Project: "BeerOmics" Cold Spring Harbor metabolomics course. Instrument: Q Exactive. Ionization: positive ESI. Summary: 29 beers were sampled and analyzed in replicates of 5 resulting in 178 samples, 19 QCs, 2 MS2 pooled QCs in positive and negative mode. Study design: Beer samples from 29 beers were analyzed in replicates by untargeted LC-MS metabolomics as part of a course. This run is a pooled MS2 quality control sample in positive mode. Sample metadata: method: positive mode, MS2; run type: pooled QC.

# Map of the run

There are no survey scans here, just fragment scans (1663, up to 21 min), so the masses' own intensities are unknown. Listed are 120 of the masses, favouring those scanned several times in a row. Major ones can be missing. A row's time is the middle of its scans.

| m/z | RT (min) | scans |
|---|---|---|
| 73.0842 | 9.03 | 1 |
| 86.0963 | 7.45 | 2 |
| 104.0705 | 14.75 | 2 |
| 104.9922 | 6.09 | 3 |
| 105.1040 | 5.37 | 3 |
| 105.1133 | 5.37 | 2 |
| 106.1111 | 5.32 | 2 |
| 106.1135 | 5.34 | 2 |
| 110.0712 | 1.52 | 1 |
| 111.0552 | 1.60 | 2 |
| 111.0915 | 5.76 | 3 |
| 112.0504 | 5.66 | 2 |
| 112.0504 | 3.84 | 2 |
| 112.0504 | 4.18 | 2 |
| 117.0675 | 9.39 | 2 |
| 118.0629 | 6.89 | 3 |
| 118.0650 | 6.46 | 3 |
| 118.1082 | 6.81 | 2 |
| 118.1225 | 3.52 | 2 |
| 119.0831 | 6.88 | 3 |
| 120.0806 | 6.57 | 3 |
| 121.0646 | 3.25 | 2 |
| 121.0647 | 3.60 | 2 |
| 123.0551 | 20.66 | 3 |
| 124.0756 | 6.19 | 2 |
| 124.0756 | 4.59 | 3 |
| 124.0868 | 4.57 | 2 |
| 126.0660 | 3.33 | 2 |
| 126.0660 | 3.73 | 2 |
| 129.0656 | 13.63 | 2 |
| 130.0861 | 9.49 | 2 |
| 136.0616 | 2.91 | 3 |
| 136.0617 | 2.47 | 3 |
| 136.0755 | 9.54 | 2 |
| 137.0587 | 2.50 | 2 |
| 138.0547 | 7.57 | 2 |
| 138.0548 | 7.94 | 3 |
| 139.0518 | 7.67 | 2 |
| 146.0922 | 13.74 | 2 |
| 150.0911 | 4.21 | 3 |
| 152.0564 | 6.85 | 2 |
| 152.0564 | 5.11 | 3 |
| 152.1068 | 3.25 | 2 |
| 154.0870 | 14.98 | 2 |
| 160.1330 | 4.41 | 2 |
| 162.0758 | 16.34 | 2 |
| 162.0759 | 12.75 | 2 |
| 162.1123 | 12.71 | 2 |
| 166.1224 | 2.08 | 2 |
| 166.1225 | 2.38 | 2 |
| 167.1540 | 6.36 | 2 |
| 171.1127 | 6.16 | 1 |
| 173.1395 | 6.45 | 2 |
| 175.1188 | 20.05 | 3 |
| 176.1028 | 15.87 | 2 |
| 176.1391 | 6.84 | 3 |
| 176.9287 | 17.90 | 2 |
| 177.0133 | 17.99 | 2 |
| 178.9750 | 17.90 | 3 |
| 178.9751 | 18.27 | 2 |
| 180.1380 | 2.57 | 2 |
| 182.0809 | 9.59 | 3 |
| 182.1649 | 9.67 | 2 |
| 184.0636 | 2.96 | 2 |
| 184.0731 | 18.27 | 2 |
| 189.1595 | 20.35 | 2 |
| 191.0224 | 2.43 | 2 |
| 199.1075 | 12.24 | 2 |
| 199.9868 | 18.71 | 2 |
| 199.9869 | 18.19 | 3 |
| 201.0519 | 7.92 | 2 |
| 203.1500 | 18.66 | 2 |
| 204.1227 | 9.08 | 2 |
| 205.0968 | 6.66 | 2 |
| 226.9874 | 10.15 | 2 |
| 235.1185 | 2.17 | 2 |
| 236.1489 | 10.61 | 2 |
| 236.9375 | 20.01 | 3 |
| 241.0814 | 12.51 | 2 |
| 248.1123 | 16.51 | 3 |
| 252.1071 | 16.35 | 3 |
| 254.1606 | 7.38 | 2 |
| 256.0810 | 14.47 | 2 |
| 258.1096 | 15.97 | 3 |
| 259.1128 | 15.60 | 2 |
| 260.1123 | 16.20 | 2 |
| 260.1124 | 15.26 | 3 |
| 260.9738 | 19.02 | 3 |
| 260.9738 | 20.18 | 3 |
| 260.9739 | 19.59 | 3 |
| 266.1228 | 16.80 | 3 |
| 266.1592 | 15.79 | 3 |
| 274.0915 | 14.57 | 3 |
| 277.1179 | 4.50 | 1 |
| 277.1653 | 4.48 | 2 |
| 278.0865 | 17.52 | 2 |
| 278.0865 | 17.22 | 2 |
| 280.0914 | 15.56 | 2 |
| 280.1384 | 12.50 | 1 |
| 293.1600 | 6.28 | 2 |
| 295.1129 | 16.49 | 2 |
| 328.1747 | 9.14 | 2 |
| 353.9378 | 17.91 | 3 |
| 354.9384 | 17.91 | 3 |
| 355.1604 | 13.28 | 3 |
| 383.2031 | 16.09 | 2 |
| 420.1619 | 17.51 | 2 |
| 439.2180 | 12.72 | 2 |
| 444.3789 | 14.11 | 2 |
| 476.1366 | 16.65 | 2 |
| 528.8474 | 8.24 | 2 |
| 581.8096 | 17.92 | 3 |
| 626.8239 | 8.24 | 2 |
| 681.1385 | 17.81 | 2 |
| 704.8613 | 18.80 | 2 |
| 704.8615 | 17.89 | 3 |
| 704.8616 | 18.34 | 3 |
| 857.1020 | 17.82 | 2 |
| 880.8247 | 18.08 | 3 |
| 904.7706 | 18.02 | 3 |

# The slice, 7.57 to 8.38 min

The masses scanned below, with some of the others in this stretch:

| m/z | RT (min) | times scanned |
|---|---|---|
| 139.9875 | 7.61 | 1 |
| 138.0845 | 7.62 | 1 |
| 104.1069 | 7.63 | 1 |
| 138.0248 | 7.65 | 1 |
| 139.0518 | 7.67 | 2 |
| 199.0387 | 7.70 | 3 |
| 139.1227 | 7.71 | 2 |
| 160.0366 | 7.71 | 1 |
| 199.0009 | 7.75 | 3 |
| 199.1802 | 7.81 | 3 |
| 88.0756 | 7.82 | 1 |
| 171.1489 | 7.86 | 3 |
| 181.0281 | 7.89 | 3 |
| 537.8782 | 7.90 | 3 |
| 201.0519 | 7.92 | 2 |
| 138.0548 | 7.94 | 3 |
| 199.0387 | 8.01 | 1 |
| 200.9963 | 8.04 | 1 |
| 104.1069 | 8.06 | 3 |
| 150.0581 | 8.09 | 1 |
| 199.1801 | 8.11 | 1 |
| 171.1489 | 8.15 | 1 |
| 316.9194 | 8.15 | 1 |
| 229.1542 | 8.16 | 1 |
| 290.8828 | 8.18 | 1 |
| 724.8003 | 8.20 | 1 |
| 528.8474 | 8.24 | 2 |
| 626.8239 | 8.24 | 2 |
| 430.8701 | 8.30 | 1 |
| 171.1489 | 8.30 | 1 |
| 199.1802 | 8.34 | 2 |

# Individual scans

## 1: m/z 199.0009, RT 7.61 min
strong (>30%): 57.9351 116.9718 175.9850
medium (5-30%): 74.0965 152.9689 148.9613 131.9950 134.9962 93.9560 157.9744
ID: Likely inorganic or metal-containing ion.

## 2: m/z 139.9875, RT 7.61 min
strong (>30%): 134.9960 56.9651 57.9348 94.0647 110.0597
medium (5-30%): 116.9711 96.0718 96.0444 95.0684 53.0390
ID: Formula: undetermined. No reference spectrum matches.

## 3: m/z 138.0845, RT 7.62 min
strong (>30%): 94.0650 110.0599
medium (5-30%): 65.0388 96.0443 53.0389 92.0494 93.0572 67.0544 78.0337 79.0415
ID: Formula: undetermined. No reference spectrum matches.

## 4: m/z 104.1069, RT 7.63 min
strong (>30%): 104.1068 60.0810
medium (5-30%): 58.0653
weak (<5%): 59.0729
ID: Tentatively Choline, C[N+](C)(C)CCO or a related isomer (C5H14NO, [M]+). Class: Organonitrogen compounds.
Annotated peaks: 104.1068 C5H14NO+ precursor; 60.0810 C3H10N+; 58.0653 C3H8N+
Structure candidates for C5H14NO [M]+, most likely first: 0.47 Choline, C[N+](C)(C)CCO; 0.53 not listed

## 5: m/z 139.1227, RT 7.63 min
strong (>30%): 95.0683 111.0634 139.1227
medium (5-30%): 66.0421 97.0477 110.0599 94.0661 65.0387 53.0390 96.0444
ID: Ion formula probably C8H15N2+. The call may need more than this one scan.

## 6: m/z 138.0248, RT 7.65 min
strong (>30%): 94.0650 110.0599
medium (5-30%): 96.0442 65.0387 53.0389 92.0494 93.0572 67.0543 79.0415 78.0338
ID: Small ions: 92.0494 C6H6N+, 78.0338 C5H4N+, 65.0387 C5H5+. Formula: undetermined. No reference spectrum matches.

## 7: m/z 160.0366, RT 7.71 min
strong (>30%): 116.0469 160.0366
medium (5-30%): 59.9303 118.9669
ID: C7H7NNaO2+; most likely C7H7NO2 as [M+Na]+. No structure assigned.
Annotated peaks: 160.0366 C7H7NNaO2+ precursor; 116.0469 C6H7NNa+
Structure candidates for C7H7NO2 [M+Na]+, most likely first: 0.23 3-Methylpicolinic acid, Cc1cccnc1C(=O)O; 0.09 Trigonelline, C[n+]1cccc(C(=O)[O-])c1; 0.07 Methyl nicotinate, COC(=O)c1cccnc1; 0.61 not listed

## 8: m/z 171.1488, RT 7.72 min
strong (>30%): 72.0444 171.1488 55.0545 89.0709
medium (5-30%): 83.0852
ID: C9H19N2O+; most likely C9H18N2O as [M+H]+. No structure assigned.
Annotated peaks: 171.1488 C9H19N2O+ precursor; 89.0709 C3H9N2O+; 83.0852 C6H11+; 72.0444 C3H6NO+; 55.0545 C4H7+
Structure candidates for C9H18N2O [M+H]+, most likely first: 0.26 3-Cyclohexyl-1,1-dimethylurea, CN(C)C(=O)NC1CCCCC1; 0.74 not listed

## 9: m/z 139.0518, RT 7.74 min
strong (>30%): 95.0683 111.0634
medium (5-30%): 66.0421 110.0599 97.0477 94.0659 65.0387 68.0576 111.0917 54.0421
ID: Small ions: 65.0387 C5H5+. Formula: undetermined. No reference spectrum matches.

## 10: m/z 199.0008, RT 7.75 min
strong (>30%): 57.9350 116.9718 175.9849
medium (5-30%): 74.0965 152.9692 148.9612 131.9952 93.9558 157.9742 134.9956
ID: Likely inorganic or metal-containing ion.

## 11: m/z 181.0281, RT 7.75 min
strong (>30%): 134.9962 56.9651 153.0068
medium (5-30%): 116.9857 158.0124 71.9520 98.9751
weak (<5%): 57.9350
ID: Probably not a sample metabolite as such: calcium adduct ion, CaC6H9N2O2+.

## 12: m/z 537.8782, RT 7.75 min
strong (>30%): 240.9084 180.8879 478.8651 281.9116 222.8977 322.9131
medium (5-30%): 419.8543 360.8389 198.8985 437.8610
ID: Likely inorganic or metal-containing ion.

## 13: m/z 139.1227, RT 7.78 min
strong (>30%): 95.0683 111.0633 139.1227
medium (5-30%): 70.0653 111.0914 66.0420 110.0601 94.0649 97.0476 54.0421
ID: Composition C8H15N2+; not identified further. A better scan would help confirm this.

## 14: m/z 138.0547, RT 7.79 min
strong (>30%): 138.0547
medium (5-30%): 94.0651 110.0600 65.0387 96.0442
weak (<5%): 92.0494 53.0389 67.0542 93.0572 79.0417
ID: Composition C7H8NO2+; not identified further. Class: Pyridines and derivatives.
Annotated peaks: 138.0547 C7H8NO2+ precursor; 110.0600 C6H8NO+; 96.0442 C5H6NO+; 94.0651 C6H8N+; 92.0494 C6H6N+; 67.0542 C5H7+; 65.0387 C5H5+; 53.0389 C4H5+

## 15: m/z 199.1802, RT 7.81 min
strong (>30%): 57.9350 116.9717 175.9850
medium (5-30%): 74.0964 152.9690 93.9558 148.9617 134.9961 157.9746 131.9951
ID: Ion formula probably C11H23N2O+. The call may need more than this one scan. Some main peaks are unassigned, so the spectrum may be mixed.

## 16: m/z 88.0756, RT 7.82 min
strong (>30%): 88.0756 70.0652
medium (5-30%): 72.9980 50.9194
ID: C4H10NO+; most likely C4H9NO as [M+H]+. No structure assigned.
Annotated peaks: 88.0756 C4H10NO+ precursor; 70.0652 C4H8N+
Structure candidates for C4H9NO [M+H]+, most likely first: 0.26 2-(1-Aziridinyl)ethanol, OCCN1CC1; 0.06 (1-methylaziridin-2-yl)methanol, CN1CC1CO; 0.04 1-(methylamino)prop-2-en-1-ol, C=CC(O)NC; 0.64 not listed

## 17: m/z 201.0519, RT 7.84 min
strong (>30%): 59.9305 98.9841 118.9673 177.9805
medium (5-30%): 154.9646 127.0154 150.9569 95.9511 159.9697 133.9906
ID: Ion formula probably C5H14O6P+. The call may need more than this one scan. Some main peaks are unassigned, so the spectrum may be mixed.

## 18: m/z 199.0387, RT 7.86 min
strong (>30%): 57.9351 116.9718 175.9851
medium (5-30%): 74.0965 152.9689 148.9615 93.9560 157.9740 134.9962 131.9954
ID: Likely inorganic or metal-containing ion.

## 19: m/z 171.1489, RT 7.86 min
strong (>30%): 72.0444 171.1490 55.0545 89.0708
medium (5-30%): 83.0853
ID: C9H19N2O+; most likely C9H18N2O as [M+H]+. No structure assigned.
Annotated peaks: 171.1490 C9H19N2O+ precursor; 89.0708 C3H9N2O+; 83.0853 C6H11+; 72.0444 C3H6NO+; 55.0545 C4H7+
Structure candidates for C9H18N2O [M+H]+, most likely first: 0.26 3-Cyclohexyl-1,1-dimethylurea, CN(C)C(=O)NC1CCCCC1; 0.74 not listed

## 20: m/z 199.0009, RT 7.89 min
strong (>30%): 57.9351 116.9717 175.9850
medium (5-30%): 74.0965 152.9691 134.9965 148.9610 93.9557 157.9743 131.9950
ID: Likely inorganic or metal-containing ion.

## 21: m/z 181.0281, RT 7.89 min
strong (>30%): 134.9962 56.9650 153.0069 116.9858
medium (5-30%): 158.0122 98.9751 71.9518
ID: Probably not a sample metabolite as such: calcium adduct ion, CaC6H9N2O2+.

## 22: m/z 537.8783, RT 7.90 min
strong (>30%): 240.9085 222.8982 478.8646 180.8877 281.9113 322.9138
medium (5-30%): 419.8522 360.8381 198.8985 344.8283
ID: Likely inorganic or metal-containing ion.

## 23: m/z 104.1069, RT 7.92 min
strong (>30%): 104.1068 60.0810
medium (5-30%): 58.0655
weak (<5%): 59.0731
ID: Tentatively Choline, C[N+](C)(C)CCO or a related isomer (C5H14NO, [M]+). Class: Organonitrogen compounds.
Annotated peaks: 104.1068 C5H14NO+ precursor; 60.0810 C3H10N+; 58.0655 C3H8N+
Structure candidates for C5H14NO [M]+, most likely first: 0.47 Choline, C[N+](C)(C)CCO; 0.53 not listed

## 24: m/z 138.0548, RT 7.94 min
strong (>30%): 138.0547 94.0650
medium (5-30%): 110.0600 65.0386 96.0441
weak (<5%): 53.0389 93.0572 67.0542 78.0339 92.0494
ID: Composition C7H8NO2+; not identified further. Class: Pyridines and derivatives.
Annotated peaks: 138.0547 C7H8NO2+ precursor; 110.0600 C6H8NO+; 96.0441 C5H6NO+; 94.0650 C6H8N+; 93.0572 C6H7N+•; 92.0494 C6H6N+; 78.0339 C5H4N+; 67.0542 C5H7+; 65.0386 C5H5+; 53.0389 C4H5+

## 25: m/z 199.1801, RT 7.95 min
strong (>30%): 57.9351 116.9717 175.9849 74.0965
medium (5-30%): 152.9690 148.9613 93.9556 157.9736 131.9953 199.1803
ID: Ion formula probably C11H23N2O+. The call may need more than this one scan. Some main peaks are unassigned, so the spectrum may be mixed.

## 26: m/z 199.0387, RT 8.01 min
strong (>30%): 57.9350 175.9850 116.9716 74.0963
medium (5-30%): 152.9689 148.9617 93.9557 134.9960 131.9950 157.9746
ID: Likely inorganic or metal-containing ion.

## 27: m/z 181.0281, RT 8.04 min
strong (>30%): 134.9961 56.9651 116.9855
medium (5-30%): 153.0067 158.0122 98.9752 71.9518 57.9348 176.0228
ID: Probably not a sample metabolite as such: calcium adduct ion, CaC6H9N2O2+.

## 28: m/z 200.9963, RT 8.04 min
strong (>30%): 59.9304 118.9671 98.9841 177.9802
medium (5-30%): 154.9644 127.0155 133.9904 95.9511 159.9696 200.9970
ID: Likely inorganic or metal-containing ion.

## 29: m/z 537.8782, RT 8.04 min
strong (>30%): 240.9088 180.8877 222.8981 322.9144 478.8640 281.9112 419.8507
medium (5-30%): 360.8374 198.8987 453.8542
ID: Likely inorganic or metal-containing ion.

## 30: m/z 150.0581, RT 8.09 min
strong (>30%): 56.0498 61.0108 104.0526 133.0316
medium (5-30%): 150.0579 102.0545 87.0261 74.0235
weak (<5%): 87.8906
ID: Methionine, C5H11NO2S, [M+H]+, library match (level 2). SMILES NC(CCSC)C(=O)O. Compound class: Carboxylic acids and derivatives.
Annotated peaks: 150.0579 C5H12NO2S+ precursor; 133.0316 C5H9O2S+; 104.0526 C4H10NS+; 102.0545 C4H8NO2+; 61.0108 C2H5S+; 56.0498 C3H6N+

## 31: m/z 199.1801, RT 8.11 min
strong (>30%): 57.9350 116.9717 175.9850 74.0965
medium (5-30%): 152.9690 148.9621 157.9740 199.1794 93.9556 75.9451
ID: Ion formula probably C11H23N2O+. The call may need more than this one scan. Some main peaks are unassigned, so the spectrum may be mixed.

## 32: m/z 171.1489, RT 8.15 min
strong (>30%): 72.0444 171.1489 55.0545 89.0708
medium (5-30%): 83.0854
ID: C9H19N2O+; most likely C9H18N2O as [M+H]+. No structure assigned.
Annotated peaks: 171.1489 C9H19N2O+ precursor; 89.0708 C3H9N2O+; 83.0854 C6H11+; 72.0444 C3H6NO+; 55.0545 C4H7+
Structure candidates for C9H18N2O [M+H]+, most likely first: 0.26 3-Cyclohexyl-1,1-dimethylurea, CN(C)C(=O)NC1CCCCC1; 0.74 not listed

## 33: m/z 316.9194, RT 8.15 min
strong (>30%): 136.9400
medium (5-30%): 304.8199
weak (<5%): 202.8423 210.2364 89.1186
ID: Likely inorganic or metal-containing ion.

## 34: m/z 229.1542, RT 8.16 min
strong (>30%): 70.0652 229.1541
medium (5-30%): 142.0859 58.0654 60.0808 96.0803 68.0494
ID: Composition C11H21N2O3+; not identified further. Class: Carboxylic acids and derivatives.
Annotated peaks: 229.1541 C11H21N2O3+ precursor; 142.0859 C7H12NO2+; 96.0803 C6H10N+; 70.0652 C4H8N+; 68.0494 C4H6N+; 60.0808 C3H10N+; 58.0654 C3H8N+

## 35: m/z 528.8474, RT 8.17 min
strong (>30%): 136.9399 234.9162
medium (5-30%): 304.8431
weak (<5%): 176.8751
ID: Likely inorganic or metal-containing ion.

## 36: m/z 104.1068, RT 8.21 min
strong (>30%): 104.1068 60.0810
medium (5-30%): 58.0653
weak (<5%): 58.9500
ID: Composition C5H14NO+; not identified further. Class: Organonitrogen compounds.
Annotated peaks: 104.1068 C5H14NO+ precursor; 60.0810 C3H10N+; 58.0653 C3H8N+

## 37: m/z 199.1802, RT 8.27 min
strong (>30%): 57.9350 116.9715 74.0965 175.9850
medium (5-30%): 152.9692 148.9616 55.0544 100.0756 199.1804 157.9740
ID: Ion formula probably C11H23N2O+. The call may need more than this one scan. Some main peaks are unassigned, so the spectrum may be mixed.

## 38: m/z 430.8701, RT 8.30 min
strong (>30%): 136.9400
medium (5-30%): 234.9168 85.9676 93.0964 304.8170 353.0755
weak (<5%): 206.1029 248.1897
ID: Likely inorganic or metal-containing ion.

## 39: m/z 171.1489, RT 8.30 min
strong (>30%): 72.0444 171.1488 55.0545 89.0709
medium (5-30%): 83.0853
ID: [M+H]+ of C9H18N2O, probably 3-Cyclohexyl-1,1-dimethylurea, CN(C)C(=O)NC1CCCCC1.
Annotated peaks: 171.1488 C9H19N2O+ precursor; 89.0709 C3H9N2O+; 83.0853 C6H11+ from *C1CCCCC1; 72.0444 C3H6NO+; 55.0545 C4H7+
Structure candidates for C9H18N2O [M+H]+, most likely first: 0.71 3-Cyclohexyl-1,1-dimethylurea, CN(C)C(=O)NC1CCCCC1; 0.29 not listed

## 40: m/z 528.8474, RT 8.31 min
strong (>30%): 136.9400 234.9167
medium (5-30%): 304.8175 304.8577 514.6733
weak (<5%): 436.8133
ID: Likely inorganic or metal-containing ion.

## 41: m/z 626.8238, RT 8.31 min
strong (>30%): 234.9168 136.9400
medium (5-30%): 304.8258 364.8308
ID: Likely inorganic or metal-containing ion.

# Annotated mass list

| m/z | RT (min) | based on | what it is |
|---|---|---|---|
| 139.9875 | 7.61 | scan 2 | unlabelled |
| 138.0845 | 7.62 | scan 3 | unlabelled |
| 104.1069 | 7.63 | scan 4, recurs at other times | tentatively Choline or an isomer, C5H14NO [M]+ (perhaps background, or a peak's tail) |
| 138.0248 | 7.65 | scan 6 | unlabelled |
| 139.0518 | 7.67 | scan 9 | unlabelled |
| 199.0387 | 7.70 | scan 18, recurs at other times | probably an inorganic or metal-containing ion (perhaps background, or a peak's tail) |
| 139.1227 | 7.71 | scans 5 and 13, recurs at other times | tentatively C8H15N2+ (perhaps background, or a peak's tail) |
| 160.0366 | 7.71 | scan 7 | probably C7H7NO2 [M+Na]+ |
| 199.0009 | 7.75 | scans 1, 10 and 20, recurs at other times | probably an inorganic or metal-containing ion (perhaps background, or a peak's tail) |
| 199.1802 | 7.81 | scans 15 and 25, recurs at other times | tentatively C11H23N2O+ (the spectrum may be mixed) (perhaps background, or a peak's tail) |
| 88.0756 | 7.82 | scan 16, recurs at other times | probably C4H9NO [M+H]+ (perhaps background, or a peak's tail) |
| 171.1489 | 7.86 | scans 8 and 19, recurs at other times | probably C9H18N2O [M+H]+ (perhaps background, or a peak's tail) |
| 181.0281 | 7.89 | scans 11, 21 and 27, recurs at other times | probably a calcium adduct ion (perhaps background, or a peak's tail) |
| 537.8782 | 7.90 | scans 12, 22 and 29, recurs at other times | probably an inorganic or metal-containing ion (perhaps background, or a peak's tail) |
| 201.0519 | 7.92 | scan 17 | tentatively C5H14O6P+ (the spectrum may be mixed) |
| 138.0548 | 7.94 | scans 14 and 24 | C7H8NO2+ |
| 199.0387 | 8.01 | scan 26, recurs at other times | probably an inorganic or metal-containing ion (perhaps background, or a peak's tail) |
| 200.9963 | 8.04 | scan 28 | probably an inorganic or metal-containing ion |
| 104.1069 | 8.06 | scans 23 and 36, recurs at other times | tentatively Choline or an isomer, C5H14NO [M]+ (perhaps background, or a peak's tail) |
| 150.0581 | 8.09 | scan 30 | putatively Methionine, C5H11NO2S [M+H]+ |
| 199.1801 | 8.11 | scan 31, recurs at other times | tentatively C11H23N2O+ (the spectrum may be mixed) (perhaps background, or a peak's tail) |
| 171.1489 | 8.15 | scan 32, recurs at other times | probably C9H18N2O [M+H]+ (perhaps background, or a peak's tail) |
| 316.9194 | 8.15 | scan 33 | probably an inorganic or metal-containing ion |
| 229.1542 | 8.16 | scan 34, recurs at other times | C11H21N2O3+ (perhaps background, or a peak's tail) |
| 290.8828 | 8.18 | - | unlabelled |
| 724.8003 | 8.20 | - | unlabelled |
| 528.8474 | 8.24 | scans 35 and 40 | probably an inorganic or metal-containing ion |
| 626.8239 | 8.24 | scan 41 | probably an inorganic or metal-containing ion |
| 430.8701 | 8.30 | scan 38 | probably an inorganic or metal-containing ion |
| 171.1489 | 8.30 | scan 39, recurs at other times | likely 3-Cyclohexyl-1,1-dimethylurea, C9H18N2O [M+H]+ (perhaps background, or a peak's tail) |
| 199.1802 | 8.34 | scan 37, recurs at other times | tentatively C11H23N2O+ (the spectrum may be mixed) (perhaps background, or a peak's tail) |